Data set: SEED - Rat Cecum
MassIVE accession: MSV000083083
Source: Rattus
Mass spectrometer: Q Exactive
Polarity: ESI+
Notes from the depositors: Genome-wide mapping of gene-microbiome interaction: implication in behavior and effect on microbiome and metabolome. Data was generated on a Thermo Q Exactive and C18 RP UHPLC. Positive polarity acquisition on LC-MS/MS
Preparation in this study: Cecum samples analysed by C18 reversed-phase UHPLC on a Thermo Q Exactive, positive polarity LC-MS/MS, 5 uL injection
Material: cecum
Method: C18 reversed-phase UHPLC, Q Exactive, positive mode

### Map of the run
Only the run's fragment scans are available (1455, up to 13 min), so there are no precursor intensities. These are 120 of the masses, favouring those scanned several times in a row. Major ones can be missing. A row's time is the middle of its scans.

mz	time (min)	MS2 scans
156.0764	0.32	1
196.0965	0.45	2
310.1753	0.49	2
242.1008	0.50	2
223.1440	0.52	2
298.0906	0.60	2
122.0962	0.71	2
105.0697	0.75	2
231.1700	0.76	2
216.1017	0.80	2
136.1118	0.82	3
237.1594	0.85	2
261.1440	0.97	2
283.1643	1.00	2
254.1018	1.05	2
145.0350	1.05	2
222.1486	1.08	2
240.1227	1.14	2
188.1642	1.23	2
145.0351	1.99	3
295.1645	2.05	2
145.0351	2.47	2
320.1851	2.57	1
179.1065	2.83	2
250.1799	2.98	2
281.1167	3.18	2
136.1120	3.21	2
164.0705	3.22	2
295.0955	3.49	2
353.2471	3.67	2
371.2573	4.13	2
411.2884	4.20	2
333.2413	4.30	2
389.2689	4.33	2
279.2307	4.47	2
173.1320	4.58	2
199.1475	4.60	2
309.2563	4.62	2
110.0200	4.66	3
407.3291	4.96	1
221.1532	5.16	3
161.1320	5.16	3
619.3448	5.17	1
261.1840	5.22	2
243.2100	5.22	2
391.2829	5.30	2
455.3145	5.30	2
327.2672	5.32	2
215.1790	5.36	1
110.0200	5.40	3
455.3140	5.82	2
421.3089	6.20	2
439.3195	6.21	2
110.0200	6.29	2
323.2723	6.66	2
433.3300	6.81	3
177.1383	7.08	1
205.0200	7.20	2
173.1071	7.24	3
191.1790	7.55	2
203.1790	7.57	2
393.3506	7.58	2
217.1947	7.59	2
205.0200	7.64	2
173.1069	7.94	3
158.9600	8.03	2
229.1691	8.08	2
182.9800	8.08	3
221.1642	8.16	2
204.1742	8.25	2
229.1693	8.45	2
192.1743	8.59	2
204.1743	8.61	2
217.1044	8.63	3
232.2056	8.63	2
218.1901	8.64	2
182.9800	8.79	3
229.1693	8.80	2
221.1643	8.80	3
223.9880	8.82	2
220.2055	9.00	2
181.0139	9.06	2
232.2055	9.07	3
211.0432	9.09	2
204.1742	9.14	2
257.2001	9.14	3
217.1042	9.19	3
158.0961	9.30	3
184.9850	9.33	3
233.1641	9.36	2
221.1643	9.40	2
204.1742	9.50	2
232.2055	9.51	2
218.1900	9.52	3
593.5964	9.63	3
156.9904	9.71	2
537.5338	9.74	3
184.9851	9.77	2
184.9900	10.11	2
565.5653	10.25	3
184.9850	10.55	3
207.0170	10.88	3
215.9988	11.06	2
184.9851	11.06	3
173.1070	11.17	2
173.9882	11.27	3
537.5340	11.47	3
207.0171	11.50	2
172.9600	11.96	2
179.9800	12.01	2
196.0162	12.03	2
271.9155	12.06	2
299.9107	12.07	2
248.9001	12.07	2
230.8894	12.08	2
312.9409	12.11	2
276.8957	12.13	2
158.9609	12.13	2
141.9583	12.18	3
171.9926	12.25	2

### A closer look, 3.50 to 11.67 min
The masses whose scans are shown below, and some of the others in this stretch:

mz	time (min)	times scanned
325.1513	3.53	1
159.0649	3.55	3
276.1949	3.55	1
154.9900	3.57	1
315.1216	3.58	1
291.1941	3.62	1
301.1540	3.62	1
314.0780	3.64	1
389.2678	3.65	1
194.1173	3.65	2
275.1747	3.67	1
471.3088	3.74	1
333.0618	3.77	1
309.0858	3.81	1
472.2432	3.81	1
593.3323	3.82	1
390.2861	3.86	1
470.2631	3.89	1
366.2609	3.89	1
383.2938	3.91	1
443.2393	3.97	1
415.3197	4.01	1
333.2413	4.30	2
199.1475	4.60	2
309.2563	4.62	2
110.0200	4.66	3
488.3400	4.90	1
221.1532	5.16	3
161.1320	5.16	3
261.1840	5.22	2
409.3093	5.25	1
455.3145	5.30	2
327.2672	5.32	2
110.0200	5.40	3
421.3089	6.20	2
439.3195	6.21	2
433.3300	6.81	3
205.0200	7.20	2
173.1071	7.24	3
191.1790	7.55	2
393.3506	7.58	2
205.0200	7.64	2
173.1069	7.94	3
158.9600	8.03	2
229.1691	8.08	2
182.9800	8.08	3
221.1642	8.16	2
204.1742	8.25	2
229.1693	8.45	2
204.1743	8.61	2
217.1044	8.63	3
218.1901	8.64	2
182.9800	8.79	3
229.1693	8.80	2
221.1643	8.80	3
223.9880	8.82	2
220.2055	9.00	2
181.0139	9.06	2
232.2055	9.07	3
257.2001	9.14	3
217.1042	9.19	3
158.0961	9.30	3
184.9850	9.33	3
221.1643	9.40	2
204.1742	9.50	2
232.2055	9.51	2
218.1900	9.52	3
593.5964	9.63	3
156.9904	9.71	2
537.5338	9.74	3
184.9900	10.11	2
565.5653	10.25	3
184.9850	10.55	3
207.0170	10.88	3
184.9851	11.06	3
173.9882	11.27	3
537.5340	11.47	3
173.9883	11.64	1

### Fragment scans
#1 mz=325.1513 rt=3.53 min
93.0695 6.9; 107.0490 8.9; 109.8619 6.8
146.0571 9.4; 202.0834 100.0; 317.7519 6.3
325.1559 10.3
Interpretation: Best ion formula, uncertain: C17H22N2NaO3+. A better scan would help confirm this.
Peak assignments:
- 202.0834: C10H13NNaO2+ (loss of C7H9NO)
- 146.0571: C7H9NNaO+ (loss of C10H13NO2)
- 107.0490: C7H7O+
- 93.0695: C7H9+

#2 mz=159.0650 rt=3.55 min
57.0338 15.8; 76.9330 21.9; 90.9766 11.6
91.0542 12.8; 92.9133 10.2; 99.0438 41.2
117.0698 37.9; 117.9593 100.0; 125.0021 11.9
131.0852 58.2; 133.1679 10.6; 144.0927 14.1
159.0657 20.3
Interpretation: Best ion formula, uncertain: C7H11O4+. A better scan would help confirm this.

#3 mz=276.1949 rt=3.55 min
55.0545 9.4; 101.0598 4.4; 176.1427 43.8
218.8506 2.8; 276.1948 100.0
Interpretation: Composition C17H26NO2+; not identified further.
Peak assignments:
- 276.1948: C17H26NO2+ (precursor)
- 176.1427: C12H18N+ (loss of C5H8O2)
- 101.0598: C5H9O2+ (loss of C12H17N)
- 55.0545: C4H7+

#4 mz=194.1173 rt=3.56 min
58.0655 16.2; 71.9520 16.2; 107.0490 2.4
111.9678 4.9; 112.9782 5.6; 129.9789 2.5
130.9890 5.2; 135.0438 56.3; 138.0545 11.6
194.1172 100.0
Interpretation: C11H16NO2+; most likely C11H16NO2 as [M]+. No structure assigned.
Peak assignments:
- 194.1172: C11H16NO2+ (precursor)
- 138.0545: C7H8NO2+ (loss of C4H8)
- 135.0438: C8H7O2+ (loss of C3H9N)
- 107.0490: C7H7O+ (loss of C4H9NO)
- 58.0655: C3H8N+ (loss of C8H8O2)
Possible structures for C11H16NO2 [M]+ (probability):
- (4-carboxyphenyl)methyl-trimethylazanium, C[N+](C)(C)Cc1ccc(C(=O)O)cc1 (0.48)
- (3-carboxyphenyl)methyl-trimethylazanium, C[N+](C)(C)Cc1cccc(C(=O)O)c1 (0.03)
- other (0.49)

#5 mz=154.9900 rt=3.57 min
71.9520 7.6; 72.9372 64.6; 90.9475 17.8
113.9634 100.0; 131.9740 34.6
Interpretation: Reads as inorganic or metal-containing ion.

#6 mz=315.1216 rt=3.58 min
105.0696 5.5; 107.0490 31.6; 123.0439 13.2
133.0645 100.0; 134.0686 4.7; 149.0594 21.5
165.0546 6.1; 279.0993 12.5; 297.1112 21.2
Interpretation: C18H19O5+; most likely C18H18O5 as [M+H]+. No structure assigned. Class: Furanoid lignans.
Peak assignments:
- 297.1112: C18H17O4+ (loss of H2O)
- 165.0546: C9H9O3+ (loss of C9H10O2)
- 149.0594: C9H9O2+ (loss of C9H10O3)
- 133.0645: C9H9O+ (loss of C9H10O4)
- 123.0439: C7H7O2+ (loss of C11H12O3)
- 107.0490: C7H7O+
- 105.0696: C8H9+
Possible structures for C18H18O5 [M+H]+ (probability):
- 5-Hydroxyenterolactone, O=C1OCC(Cc2cccc(O)c2)C1Cc1cc(O)cc(O)c1 (0.26)
- 4'-Hydroxyenterolactone, O=C1OCC(Cc2ccc(O)c(O)c2)C1Cc1cccc(O)c1 (0.10)
- 4-Hydroxyenterolactone, O=C1OCC(Cc2cccc(O)c2)C1Cc1ccc(O)c(O)c1 (0.08)
- 6'-Hydroxyenterolactone, O=C1OCC(Cc2cc(O)ccc2O)C1Cc1cccc(O)c1 (0.04)
- 6-Hydroxyenterolactone, O=C1OCC(Cc2cccc(O)c2)C1Cc1cc(O)ccc1O (0.04)
- other (0.48)

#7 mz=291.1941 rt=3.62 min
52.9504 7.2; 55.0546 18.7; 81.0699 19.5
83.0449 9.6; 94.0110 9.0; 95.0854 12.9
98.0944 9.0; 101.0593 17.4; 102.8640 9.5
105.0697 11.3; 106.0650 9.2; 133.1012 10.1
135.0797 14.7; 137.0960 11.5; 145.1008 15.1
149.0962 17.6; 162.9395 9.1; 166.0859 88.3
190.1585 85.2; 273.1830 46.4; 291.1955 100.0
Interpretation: Best ion formula, uncertain: C18H27O3+.

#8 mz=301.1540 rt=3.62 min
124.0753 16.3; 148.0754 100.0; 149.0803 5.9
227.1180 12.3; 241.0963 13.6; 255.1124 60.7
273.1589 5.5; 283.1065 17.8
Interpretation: Composition C17H21N2O3+; not identified further. A better scan would help confirm this.
Peak assignments:
- 273.1589: C16H21N2O2+ (loss of CO)
- 255.1124: C15H15N2O2+ (loss of C2H6O)
- 241.0963: C14H13N2O2+ (loss of C3H8O)
- 227.1180: C14H15N2O+ (loss of C3H6O2)
- 148.0754: C9H10NO+ (loss of C8H11NO2)
- 124.0753: C7H10NO+ (loss of C10H11NO2)

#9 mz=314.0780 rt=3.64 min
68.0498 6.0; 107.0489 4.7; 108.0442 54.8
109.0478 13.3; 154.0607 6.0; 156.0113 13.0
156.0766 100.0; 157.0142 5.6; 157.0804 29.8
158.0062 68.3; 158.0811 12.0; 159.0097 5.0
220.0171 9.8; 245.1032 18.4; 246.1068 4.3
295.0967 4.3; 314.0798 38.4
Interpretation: Low-mass fragments fit 156.0766 C6H10N3O2+, 108.0442 C6H6NO+, 68.0498 C4H6N+.

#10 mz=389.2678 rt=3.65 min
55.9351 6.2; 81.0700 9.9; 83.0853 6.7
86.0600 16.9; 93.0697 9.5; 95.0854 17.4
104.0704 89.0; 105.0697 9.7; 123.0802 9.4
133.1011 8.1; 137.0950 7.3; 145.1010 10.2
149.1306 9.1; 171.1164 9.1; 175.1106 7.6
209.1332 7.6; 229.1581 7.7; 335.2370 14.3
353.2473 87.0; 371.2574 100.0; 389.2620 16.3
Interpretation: C24H37O4+; most likely C24H36O4 as [M+H]+. No structure assigned. Class: Steroids and steroid derivatives. A better scan would help confirm this.
Peak assignments:
- 371.2574: C24H35O3+ (loss of H2O)
- 353.2473: C24H33O2+ (loss of 2 H2O)
- 335.2370: C24H31O+ (loss of 3 H2O)
- 229.1581: C16H21O+ (loss of C8H16O3)
- 175.1106: C12H15O+
- 171.1164: C13H15+
- 145.1010: C11H13+
- 137.0950: C9H13O+
- 133.1011: C10H13+
- 123.0802: C8H11O+
- 105.0697: C8H9+
- 95.0854: C7H11+
- 93.0697: C7H9+
- 83.0853: C6H11+
- 81.0700: C6H9+
Possible structures (probability):
- 3,12-Diketocholanic acid, CC(CCC(=O)O)C1CCC2C3CCC4CC(=O)CCC4(C)C3CC(=O)C12C as [M+H]+ (0.15)
- 7-Ketodeoxycholic acid, CC(CCC(=O)O)C1CCC2C3C(=O)CC4CC(O)CCC4(C)C3CC(O)C12C as [M+H-H2O]+ (0.13)
- 3beta-Hydroxy-11-oxo-5beta-chol-8-en-24-oic Acid, CC(CCC(=O)O)C1CCC2C3=C(C(=O)CC21C)C1(C)CCC(O)CC1CC3 as [M+H]+ (0.09)
- 7alpha-hydroxy-3-oxochol-4-en-24-oate, CC(CCC(=O)O)C1CCC2C3C(O)CC4=CC(=O)CCC4(C)C3CCC12C as [M+H]+ (0.05)
- 3beta-Hydroxy-7-oxochol-5-en-24-oic Acid, CC(CCC(=O)O)C1CCC2C3C(=O)C=C4CC(O)CCC4(C)C3CCC12C as [M+H]+ (0.05)
- other (0.53)

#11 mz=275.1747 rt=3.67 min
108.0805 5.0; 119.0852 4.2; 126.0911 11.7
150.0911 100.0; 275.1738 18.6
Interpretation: Best ion formula, uncertain: C16H23N2O2+.
Peak assignments:
- 275.1738: C16H23N2O2+ (precursor)
- 150.0911: C9H12NO+ (loss of C7H11NO)
- 126.0911: C7H12NO+ (loss of C9H11NO)
- 119.0852: C9H11+ (loss of C7H12N2O2)
- 108.0805: C7H10N+ (loss of C9H13NO2)

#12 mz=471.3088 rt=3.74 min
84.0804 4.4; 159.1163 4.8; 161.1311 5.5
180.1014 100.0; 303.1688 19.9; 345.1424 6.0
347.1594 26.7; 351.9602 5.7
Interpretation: Best ion formula, uncertain: C29H43O5+. This ion alone may not settle the call. Some main peaks are unassigned, so the spectrum may be mixed.

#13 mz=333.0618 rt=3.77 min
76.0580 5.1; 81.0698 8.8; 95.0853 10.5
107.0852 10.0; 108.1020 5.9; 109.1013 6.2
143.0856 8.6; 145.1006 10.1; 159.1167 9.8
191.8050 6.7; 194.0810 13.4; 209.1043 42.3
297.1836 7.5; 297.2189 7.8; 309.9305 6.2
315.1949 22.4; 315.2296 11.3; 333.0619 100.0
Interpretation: Composition C12H14N4NaO4S+; not identified further. This ion alone may not settle the call.

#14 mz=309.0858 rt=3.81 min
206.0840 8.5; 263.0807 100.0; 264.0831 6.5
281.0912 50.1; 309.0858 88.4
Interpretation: [M+H]+ of C17H12N2O4, probably Flazin, O=C(O)c1cc2c([nH]c3ccccc32)c(-c2ccc(CO)o2)n1.
Peak assignments:
- 309.0858: C17H13N2O4+ (precursor)
- 281.0912: C16H13N2O3+ (loss of CO)
- 263.0807: C16H11N2O2+ (loss of CH2O2)
Possible structures for C17H12N2O4 [M+H]+ (probability):
- Flazin, O=C(O)c1cc2c([nH]c3ccccc32)c(-c2ccc(CO)o2)n1 (0.75)
- other (0.25)

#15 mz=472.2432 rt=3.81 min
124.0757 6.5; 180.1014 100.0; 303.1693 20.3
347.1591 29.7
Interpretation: Low-mass fragments fit 124.0757 C7H10NO+. Formula candidates: C25H34N3O6+ 0.44.

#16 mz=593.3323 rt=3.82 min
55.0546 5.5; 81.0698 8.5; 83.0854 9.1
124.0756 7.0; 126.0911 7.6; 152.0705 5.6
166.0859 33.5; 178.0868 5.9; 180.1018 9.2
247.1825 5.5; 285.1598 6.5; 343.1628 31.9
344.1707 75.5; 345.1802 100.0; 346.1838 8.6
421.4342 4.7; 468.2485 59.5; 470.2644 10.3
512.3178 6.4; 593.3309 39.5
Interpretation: Tentatively Urobilinogen, CCC1=C(C)C(Cc2[nH]c(Cc3[nH]c(CC4NC(=O)C(C)=C4CC)c(C)c3CCC(=O)O)c(CCC(=O)O)c2C)NC1=O (C33H44N4O6, [M+H]+). Class: Tetrapyrroles and derivatives.
Peak assignments:
- 593.3309: C33H45N4O6+ (precursor)
- 470.2644: C26H36N3O5+ (loss of C7H9NO)
- 468.2485: C26H34N3O5+ (loss of C7H11NO)
- 345.1802: C19H25N2O4+
- 285.1598: C17H21N2O2+
- 180.1018: C10H14NO2+
- 178.0868: C10H12NO2+
- 166.0859: C9H12NO2+
- 152.0705: C8H10NO2+
- 126.0911: C7H12NO+
- 124.0756: C7H10NO+
- 83.0854: C6H11+
- 81.0698: C6H9+
- 55.0546: C4H7+
Possible structures for C33H44N4O6 [M+H]+ (probability):
- Urobilinogen, CCC1=C(C)C(Cc2[nH]c(Cc3[nH]c(CC4NC(=O)C(C)=C4CC)c(C)c3CCC(=O)O)c(CCC(=O)O)c2C)NC1=O (0.53)
- other (0.47)

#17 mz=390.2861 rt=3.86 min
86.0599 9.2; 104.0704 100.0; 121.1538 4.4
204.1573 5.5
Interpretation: Low-mass fragments fit 104.0704 C4H10NO2+, 86.0599 C4H8NO+.

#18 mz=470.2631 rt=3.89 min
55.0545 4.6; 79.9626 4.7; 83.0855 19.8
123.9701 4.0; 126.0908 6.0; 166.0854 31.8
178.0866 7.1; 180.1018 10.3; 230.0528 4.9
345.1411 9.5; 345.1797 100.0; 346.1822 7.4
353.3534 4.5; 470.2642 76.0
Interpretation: Low-mass fragments fit 126.0908 C7H12NO+, 83.0855 C6H11+.

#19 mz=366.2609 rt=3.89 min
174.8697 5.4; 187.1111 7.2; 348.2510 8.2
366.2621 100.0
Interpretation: Best ion formula, uncertain: C19H37NNaO4+.
Peak assignments:
- 366.2621: C19H37NNaO4+ (precursor)
- 348.2510: C19H35NNaO3+ (loss of H2O)
- 187.1111: C13H15O+

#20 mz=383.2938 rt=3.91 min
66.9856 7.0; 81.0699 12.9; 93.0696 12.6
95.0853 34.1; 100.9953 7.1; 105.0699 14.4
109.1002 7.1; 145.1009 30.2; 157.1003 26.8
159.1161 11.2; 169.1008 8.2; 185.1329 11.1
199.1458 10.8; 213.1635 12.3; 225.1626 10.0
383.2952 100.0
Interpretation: Best ion formula, uncertain: C26H39O2+. Class: Steroids and steroid derivatives.
Peak assignments:
- 383.2952: C26H39O2+ (precursor)
- 225.1626: C17H21+ (loss of C9H18O2)
- 213.1635: C16H21+ (loss of C10H18O2)
- 185.1329: C14H17+ (loss of C12H22O2)
- 169.1008: C13H13+
- 159.1161: C12H15+
- 157.1003: C12H13+
- 145.1009: C11H13+
- 109.1002: C8H13+
- 105.0699: C8H9+
- 95.0853: C7H11+
- 93.0696: C7H9+
- 81.0699: C6H9+
Possible structures for C26H42O4 [M+H-2H2O]+ (probability):
- CC(CCC=CC=O)C1CCC2C3C(O)CC4CC(O)CCC4(C)C3CC(O)C12C (0.10)
- CCC1C(=O)C2C3CCC(C(C)CCC(=O)O)C3(C)CCC2C2(C)CCC(O)CC12 (0.07)
- other (0.83)

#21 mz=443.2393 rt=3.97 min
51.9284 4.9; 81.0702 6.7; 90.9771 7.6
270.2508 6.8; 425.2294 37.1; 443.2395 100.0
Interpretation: Composition C24H36NaO6+; not identified further.
Peak assignments:
- 443.2395: C24H36NaO6+ (precursor)
- 425.2294: C24H34NaO5+ (loss of H2O)
- 81.0702: C6H9+

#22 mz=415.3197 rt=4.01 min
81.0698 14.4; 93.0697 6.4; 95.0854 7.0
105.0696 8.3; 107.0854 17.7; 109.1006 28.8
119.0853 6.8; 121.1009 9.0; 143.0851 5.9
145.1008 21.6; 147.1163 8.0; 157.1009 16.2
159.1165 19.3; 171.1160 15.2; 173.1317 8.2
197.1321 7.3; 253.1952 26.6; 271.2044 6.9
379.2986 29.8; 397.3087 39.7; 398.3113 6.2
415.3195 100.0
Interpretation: Level 3: related to the [M+H-H2O]+ ion of cholestan-6-oxo-3,5-diol (LMST01010126), CC(C)CCCC(C)C1CCC2C3CC(=O)C4(O)CC(O)CCC4(C)C3CCC12C, with +O -H2 (+13.9793 Da). (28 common, 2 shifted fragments) That gives C27H43O3+. The link is tentative.
Peak assignments:
- 415.3195: C27H43O3+ (precursor)
- 397.3087: C27H41O2+ (loss of H2O)
- 379.2986: C27H39O+ (loss of 2 H2O)
- 253.1952: C19H25+ (loss of C8H18O3)
- 173.1317: C13H17+
- 171.1160: C13H15+
- 159.1165: C12H15+
- 157.1009: C12H13+
- 147.1163: C11H15+
- 145.1008: C11H13+
- 143.0851: C11H11+
- 121.1009: C9H13+
- 119.0853: C9H11+
- 109.1006: C8H13+
- 107.0854: C8H11+
- 105.0696: C8H9+
- 95.0854: C7H11+
- 93.0697: C7H9+
- 81.0698: C6H9+

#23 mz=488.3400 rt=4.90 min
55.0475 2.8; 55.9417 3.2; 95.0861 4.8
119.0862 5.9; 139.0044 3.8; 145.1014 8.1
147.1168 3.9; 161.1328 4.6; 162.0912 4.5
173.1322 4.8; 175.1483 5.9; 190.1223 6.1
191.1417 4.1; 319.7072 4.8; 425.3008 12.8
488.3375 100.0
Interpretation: Low-mass fragments fit 173.1322 C13H17+, 161.1328 C12H17+, 147.1168 C11H15+, 145.1014 C11H13+.

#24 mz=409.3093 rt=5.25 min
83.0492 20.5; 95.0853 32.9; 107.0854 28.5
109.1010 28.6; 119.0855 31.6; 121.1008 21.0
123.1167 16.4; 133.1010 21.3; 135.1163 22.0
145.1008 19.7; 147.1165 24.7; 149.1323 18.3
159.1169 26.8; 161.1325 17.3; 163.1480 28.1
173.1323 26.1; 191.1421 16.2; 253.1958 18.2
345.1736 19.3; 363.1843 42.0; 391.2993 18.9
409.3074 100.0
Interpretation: Best ion formula, uncertain: C28H41O2+.
Peak assignments:
- 409.3074: C28H41O2+ (precursor)
- 391.2993: C28H39O+ (loss of H2O)
- 191.1421: C13H19O+
- 173.1323: C13H17+
- 163.1480: C12H19+
- 161.1325: C12H17+
- 159.1169: C12H15+
- 149.1323: C11H17+
- 147.1165: C11H15+
- 145.1008: C11H13+
- 135.1163: C10H15+
- 133.1010: C10H13+
- 123.1167: C9H15+
- 121.1008: C9H13+
- 119.0855: C9H11+
- 109.1010: C8H13+
- 107.0854: C8H11+
- 95.0853: C7H11+
- 83.0492: C5H7O+

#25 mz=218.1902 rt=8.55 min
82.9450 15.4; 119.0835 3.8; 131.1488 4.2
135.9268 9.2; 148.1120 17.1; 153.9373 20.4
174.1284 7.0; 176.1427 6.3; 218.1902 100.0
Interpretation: Neutral losses: C3H6 to 176.1427. Low-mass fragments fit 148.1120 C10H14N+.

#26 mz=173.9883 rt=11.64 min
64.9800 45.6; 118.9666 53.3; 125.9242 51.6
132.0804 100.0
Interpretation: Reads as inorganic or metal-containing ion.

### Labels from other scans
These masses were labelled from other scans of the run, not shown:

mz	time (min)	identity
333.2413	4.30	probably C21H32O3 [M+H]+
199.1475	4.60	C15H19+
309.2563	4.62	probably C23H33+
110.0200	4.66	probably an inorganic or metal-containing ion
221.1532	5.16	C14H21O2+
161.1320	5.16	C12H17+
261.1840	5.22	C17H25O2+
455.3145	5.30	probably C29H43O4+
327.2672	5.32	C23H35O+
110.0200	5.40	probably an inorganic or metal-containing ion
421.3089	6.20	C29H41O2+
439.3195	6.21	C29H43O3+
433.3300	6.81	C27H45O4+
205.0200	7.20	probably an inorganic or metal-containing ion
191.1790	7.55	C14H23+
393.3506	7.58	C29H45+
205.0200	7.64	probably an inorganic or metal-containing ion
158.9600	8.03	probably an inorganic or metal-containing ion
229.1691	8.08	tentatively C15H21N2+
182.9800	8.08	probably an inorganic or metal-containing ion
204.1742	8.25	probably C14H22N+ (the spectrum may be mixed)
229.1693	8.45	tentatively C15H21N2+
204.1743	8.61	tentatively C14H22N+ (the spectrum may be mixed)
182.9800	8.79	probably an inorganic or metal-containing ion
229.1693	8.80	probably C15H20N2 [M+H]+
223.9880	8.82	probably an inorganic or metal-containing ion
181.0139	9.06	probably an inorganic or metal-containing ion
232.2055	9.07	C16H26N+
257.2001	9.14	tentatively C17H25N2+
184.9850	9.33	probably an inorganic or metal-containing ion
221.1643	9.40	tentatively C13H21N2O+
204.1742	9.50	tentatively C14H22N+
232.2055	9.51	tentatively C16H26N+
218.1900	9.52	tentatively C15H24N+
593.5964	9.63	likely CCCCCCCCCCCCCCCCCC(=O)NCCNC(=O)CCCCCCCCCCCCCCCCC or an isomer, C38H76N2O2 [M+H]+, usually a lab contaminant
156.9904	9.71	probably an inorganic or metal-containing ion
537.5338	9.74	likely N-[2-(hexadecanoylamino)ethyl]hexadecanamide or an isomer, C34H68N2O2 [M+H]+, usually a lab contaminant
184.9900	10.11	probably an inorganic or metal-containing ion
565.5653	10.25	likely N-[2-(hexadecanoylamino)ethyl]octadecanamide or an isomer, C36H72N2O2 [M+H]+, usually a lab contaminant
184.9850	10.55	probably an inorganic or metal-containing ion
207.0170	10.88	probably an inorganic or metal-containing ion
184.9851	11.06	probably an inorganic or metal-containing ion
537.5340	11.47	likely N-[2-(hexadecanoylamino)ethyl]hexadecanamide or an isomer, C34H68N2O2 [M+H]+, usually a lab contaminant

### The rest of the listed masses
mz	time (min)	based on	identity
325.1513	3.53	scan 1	tentatively C17H22N2NaO3+
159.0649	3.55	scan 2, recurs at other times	tentatively C7H11O4+ (perhaps background, or a peak's tail)
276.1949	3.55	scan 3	C17H26NO2+
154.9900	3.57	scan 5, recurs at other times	probably an inorganic or metal-containing ion (perhaps background, or a peak's tail)
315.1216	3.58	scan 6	probably C18H18O5 [M+H]+
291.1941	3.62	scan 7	tentatively C18H27O3+
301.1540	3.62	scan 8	probably C17H21N2O3+
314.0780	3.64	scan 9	unknown
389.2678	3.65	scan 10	probably C24H36O4 [M+H]+
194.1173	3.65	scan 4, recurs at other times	probably C11H16NO2 [M]+ (perhaps background, or a peak's tail)
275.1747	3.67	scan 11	tentatively C16H23N2O2+
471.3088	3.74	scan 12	tentatively C29H43O5+ (the spectrum may be mixed)
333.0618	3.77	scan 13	probably C12H14N4NaO4S+
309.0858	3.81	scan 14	likely Flazin, C17H12N2O4 [M+H]+
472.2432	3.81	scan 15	unknown
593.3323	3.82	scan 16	tentatively Urobilinogen, C33H44N4O6 [M+H]+
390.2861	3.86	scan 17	unknown
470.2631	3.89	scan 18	unknown
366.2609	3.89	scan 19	tentatively C19H37NNaO4+
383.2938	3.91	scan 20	tentatively C26H39O2+
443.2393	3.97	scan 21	C24H36NaO6+
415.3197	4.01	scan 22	C27H43O3+
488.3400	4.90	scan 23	unknown
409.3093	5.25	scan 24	tentatively C28H41O2+
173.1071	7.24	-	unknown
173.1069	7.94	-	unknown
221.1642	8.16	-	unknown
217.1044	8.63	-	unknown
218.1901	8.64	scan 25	unknown
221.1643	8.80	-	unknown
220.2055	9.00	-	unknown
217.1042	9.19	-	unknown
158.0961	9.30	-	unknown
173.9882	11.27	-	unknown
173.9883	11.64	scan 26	probably an inorganic or metal-containing ion